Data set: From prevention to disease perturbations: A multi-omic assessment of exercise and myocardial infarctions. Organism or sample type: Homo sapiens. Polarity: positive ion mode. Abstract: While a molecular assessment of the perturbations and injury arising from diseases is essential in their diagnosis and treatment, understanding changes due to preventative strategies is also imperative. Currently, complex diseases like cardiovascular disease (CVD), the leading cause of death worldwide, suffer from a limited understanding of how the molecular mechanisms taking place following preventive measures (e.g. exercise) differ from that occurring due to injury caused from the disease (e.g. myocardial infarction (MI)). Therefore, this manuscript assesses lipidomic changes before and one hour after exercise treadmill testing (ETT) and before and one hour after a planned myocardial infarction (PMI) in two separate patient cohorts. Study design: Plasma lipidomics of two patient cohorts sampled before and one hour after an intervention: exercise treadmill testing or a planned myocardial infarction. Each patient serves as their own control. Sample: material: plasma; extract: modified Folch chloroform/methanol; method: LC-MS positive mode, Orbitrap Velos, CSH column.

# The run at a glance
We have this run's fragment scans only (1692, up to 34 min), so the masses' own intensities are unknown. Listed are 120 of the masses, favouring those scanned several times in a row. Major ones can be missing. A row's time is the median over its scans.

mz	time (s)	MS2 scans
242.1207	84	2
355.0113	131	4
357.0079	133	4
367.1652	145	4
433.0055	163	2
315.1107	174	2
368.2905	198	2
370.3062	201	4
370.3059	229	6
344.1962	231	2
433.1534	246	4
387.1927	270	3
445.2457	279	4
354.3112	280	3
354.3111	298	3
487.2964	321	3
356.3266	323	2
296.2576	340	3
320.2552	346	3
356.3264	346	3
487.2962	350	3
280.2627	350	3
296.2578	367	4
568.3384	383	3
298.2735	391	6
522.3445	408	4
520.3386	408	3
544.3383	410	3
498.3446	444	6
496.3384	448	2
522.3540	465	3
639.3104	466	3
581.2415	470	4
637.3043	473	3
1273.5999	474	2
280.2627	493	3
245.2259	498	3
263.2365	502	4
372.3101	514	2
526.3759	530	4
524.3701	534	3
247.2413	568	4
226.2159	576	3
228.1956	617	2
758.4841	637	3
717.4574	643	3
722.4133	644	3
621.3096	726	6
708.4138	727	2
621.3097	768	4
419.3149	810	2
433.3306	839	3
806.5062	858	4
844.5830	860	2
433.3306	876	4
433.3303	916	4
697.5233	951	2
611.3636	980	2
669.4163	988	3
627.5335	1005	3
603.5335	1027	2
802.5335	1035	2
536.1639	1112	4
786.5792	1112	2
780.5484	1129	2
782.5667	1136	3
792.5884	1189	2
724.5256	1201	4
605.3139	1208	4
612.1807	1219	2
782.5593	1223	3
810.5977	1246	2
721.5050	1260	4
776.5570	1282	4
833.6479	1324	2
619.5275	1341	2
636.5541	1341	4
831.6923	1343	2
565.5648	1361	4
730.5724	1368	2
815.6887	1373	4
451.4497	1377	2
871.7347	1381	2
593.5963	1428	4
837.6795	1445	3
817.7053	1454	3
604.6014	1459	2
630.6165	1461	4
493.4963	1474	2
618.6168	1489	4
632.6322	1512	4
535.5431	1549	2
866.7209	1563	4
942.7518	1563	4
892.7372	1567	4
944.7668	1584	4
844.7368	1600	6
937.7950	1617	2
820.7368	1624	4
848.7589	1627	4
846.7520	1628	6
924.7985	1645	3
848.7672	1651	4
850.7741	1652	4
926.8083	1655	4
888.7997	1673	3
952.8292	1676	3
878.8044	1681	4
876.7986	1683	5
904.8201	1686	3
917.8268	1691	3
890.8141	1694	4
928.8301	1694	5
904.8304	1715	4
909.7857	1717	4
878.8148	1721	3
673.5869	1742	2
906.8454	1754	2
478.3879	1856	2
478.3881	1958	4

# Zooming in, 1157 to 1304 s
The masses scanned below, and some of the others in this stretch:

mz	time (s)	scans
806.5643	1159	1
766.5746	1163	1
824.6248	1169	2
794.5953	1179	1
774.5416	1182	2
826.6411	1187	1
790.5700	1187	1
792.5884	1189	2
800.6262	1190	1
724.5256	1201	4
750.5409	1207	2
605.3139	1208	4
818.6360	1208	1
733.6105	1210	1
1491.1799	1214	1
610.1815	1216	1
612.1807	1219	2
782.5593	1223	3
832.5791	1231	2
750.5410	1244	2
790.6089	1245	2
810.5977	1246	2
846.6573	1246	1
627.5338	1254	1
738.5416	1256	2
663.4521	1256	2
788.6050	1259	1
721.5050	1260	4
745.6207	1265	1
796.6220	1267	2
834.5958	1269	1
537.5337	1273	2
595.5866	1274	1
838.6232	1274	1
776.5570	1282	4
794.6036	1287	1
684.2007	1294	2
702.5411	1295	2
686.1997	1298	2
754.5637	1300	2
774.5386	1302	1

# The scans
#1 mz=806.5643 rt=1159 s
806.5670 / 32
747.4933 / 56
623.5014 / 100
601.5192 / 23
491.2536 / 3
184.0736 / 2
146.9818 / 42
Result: Probably PC 36:3, C44H82NO8P, as [M+Na]+. Confidence 0.83.
Peak assignments:
- 146.9818 C2H5NaO4P+
- 601.5192 C39H69O4+
- 747.4933 C41H73NaO8P+ (C3H9N lost)
- 806.5670 C44H82NNaO8P+ (precursor)

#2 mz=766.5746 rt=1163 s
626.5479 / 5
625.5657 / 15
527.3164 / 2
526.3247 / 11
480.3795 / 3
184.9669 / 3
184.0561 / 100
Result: Best ion formula, uncertain: C44H81NO7P+.

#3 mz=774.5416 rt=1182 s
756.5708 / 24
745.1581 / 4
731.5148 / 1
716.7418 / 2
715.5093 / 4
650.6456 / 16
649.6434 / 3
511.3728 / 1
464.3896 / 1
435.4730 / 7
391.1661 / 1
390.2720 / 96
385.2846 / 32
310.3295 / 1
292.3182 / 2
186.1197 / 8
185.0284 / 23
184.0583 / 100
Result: Best ion formula, uncertain: C45H77NO7P+. A better scan would help confirm this.

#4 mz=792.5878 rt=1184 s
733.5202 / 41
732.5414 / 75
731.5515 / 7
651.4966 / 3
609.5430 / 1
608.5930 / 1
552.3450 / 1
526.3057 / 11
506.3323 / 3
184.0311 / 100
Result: A weak lead: PC 38:4, C46H84NO8P, [M+H-H2O]+.

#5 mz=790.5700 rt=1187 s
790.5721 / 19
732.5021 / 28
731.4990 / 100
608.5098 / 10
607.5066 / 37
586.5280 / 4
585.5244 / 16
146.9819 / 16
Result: Likely formula C44H82NO7P ([M+Na]+, ion C44H82NNaO7P+). Confidence 0.77.
Peak assignments:
- 146.9819 C2H5NaO4P+
- 585.5244 C39H69O3+
- 731.4990 C41H73NaO7P+ (C3H9N lost)
- 790.5721 C44H82NNaO7P+ (precursor)

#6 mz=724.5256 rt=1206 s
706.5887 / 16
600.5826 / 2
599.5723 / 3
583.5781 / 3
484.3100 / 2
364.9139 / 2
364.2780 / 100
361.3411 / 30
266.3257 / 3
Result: Best ion formula, uncertain: C41H75NO7P+. A better scan would help confirm this.

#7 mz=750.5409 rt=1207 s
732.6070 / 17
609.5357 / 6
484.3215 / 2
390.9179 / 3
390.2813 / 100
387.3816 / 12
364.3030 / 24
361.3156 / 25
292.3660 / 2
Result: Best ion formula, uncertain: C43H77NO7P+. A better scan would help confirm this.

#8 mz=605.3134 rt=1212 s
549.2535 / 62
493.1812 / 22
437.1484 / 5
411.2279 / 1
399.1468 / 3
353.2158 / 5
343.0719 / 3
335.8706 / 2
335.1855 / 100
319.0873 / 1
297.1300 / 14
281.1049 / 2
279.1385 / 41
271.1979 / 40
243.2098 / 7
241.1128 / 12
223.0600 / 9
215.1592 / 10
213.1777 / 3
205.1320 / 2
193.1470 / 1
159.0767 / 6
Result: The ion is C33H51O6P2+. A better scan would help confirm this.

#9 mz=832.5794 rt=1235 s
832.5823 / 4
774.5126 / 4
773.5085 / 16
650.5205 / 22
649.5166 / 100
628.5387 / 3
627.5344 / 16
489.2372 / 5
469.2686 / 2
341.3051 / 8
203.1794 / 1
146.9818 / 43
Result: A weak lead: PC 38:4, C46H84NO8P, [M+Na]+. Confidence 0.50.
Peak assignments:
- 146.9818 C2H5NaO4P+
- 341.3051 C21H41O3+
- 489.2372 C25H39NaO6P+
- 773.5085 C43H75NaO8P+ (C3H9N lost)
- 832.5823 C46H84NNaO8P+ (precursor)

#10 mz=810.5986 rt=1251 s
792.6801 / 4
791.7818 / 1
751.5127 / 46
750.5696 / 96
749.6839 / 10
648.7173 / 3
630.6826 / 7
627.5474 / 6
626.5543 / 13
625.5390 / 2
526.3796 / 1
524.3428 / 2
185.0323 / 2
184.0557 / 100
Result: Best ion formula, uncertain: C46H85NO8P+. A better scan would help confirm this. Much of the strong signal is not assigned to this ion.

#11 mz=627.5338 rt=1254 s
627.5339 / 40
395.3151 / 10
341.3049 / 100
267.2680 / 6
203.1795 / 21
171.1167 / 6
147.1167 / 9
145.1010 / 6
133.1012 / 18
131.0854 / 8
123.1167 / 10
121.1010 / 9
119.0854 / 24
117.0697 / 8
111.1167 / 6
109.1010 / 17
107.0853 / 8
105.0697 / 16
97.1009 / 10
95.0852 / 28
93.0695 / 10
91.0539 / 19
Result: Best ion formula, uncertain: C41H71O4+.
Peak assignments:
- 91.0539 C7H7+
- 93.0695 C7H9+
- 95.0852 C7H11+
- 97.1009 C7H13+
- 105.0697 C8H9+
- 107.0853 C8H11+
- 109.1010 C8H13+
- 111.1167 C8H15+
- 117.0697 C9H9+
- 119.0854 C9H11+
- 121.1010 C9H13+
- 123.1167 C9H15+
- 131.0854 C10H11+
- 133.1012 C10H13+
- 145.1010 C11H13+
- 147.1167 C11H15+
- 171.1167 C13H15+
- 203.1795 C15H23+
- 267.2680 C18H35O+
- 341.3049 C21H41O3+
- 395.3151 C24H43O4+
- 627.5339 C41H71O4+ (precursor)

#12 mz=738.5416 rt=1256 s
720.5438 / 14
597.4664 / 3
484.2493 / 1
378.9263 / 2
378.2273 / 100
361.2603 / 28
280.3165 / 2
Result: Best ion formula, uncertain: C42H77NO7P+.

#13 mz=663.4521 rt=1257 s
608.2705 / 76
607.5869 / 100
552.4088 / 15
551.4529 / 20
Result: The ion is C42H64O4P+. A better scan would help confirm this. Much of the strong signal is not assigned to this ion.

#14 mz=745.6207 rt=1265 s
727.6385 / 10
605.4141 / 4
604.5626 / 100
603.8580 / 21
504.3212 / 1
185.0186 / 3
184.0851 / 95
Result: Best ion formula, uncertain: C42H86N2O6P+. A better scan would help confirm this.

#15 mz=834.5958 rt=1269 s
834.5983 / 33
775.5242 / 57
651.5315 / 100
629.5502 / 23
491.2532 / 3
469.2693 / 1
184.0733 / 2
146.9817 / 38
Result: Best ion formula, uncertain: C46H86NNaO8P+. Confidence 0.59.
Peak assignments:
- 146.9817 C2H5NaO4P+
- 629.5502 C41H73O4+
- 775.5242 C43H77NaO8P+ (C3H9N lost)
- 834.5983 C46H86NNaO8P+ (precursor)

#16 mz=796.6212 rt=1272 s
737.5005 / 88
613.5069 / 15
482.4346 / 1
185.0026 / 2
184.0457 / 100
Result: Best ion formula, uncertain: C46H87NO7P+. A better scan would help confirm this.

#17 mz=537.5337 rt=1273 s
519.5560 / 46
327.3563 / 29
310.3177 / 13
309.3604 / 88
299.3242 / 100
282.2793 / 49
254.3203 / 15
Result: The ion is C34H69N2O2+. A better scan would help confirm this. Much of the strong signal is not assigned to this ion.

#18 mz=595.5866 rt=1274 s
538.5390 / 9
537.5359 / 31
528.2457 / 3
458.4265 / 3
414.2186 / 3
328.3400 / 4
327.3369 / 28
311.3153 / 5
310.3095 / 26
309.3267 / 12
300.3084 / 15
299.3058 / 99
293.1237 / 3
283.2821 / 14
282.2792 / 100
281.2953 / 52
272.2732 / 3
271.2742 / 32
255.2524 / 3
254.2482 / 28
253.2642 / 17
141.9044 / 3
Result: Candidate ion formulas, none certain: C36H75N4O2+, score 0.22.

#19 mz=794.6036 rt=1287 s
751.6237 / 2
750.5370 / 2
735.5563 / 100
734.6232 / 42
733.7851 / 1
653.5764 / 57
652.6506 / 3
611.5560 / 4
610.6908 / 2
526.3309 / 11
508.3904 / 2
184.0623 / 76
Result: Probably PC O-38:5, C46H84NO7P, as [M+H]+. Confidence 0.79.
Peak assignments:
- 526.3309 C28H49NO6P+
- 611.5560 C45H71+
- 735.5563 C43H78NO6P+•

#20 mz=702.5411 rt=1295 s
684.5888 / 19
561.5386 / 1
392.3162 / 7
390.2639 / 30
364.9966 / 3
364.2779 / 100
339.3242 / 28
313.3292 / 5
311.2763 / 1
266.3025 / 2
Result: Best ion formula, uncertain: C39H77NO7P+. A better scan would help confirm this.

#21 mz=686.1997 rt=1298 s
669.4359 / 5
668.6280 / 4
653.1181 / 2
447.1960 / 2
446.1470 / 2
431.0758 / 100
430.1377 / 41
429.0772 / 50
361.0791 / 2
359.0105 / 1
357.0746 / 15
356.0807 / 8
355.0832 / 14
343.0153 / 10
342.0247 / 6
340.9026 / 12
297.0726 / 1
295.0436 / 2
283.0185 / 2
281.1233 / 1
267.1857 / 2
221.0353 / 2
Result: Reads as siloxane background ion. A better scan would help confirm this. Confidence 0.93.

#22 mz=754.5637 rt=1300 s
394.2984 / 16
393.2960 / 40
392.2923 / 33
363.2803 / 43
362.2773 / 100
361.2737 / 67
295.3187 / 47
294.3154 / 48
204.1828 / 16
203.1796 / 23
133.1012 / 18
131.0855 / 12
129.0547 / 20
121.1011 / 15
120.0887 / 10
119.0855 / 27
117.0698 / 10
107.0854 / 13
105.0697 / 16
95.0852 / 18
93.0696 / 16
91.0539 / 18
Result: Low-mass fragments fit 133.1012 C10H13+, 131.0855 C10H11+, 129.0547 C6H9O3+, 121.1011 C9H13+, 119.0855 C9H11+, 117.0698 C9H9+, 107.0854 C8H11+, 105.0697 C8H9+, 95.0852 C7H11+, 93.0696 C7H9+, 91.0539 C7H7+. Often a marker: 91.0539 (benzyl or tropylium); isomers are possible.

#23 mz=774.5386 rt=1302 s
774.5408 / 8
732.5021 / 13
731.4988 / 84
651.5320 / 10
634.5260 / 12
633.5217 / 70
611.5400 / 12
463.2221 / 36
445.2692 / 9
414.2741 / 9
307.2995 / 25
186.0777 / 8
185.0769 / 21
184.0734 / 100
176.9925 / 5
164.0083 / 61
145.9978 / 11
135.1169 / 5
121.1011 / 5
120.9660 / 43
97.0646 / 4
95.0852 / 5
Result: Best ion formula, uncertain: C43H78NNaO7P+. A better scan would help confirm this. Confidence 0.76.
Peak assignments:
- 95.0852 C7H11+
- 97.0646 C6H9O+
- 121.1011 C9H13+
- 135.1169 C10H15+
- 145.9978 C2H6NNaO3P+
- 164.0083 C2H8NNaO4P+
- 176.9925 C3H7NaO5P+
- 307.2995 C21H39O+
- 414.2741 C20H42NNaO4P+
- 445.2692 C21H43NaO6P+
- 463.2221 C23H37NaO6P+
- 611.5400 C41H71O3+ (C2H7NNaO4P lost)
- 731.4988 C41H73NaO7P+ (C2H5N lost)
- 774.5408 C43H78NNaO7P+ (precursor)

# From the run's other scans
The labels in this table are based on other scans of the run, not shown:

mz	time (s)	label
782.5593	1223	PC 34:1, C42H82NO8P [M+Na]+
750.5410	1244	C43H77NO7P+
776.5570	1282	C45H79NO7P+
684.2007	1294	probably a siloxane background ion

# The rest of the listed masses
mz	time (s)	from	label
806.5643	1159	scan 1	likely PC 36:3, C44H82NO8P [M+Na]+
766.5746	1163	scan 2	tentatively C44H81NO7P+
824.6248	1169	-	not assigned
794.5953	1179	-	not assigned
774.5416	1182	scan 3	tentatively C45H77NO7P+
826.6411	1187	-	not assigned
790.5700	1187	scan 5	probably C44H82NO7P [M+Na]+
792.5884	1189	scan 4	tentatively PC 38:4, C46H84NO8P [M+H-H2O]+
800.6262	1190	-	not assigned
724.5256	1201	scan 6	tentatively C41H75NO7P+
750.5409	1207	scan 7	tentatively C43H77NO7P+
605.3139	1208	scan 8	probably C33H51O6P2+
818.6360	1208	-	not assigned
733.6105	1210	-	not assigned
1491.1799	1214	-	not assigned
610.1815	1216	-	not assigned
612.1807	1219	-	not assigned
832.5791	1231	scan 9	tentatively PC 38:4, C46H84NO8P [M+Na]+
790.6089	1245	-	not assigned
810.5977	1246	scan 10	tentatively C46H85NO8P+ (the spectrum may be mixed)
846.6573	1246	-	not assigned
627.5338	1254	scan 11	tentatively C41H71O4+
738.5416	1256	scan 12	tentatively C42H77NO7P+
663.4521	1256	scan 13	probably C42H64O4P+ (the spectrum may be mixed)
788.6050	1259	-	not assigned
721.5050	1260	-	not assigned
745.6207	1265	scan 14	tentatively C42H86N2O6P+
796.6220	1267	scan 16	tentatively C46H87NO7P+
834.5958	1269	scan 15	tentatively C46H86NNaO8P+
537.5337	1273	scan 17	probably C34H69N2O2+ (the spectrum may be mixed)
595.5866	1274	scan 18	not assigned
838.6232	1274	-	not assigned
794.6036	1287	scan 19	likely PC O-38:5, C46H84NO7P [M+H]+
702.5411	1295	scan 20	tentatively C39H77NO7P+
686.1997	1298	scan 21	probably a siloxane background ion
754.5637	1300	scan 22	not assigned
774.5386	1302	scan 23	tentatively C43H78NNaO7P+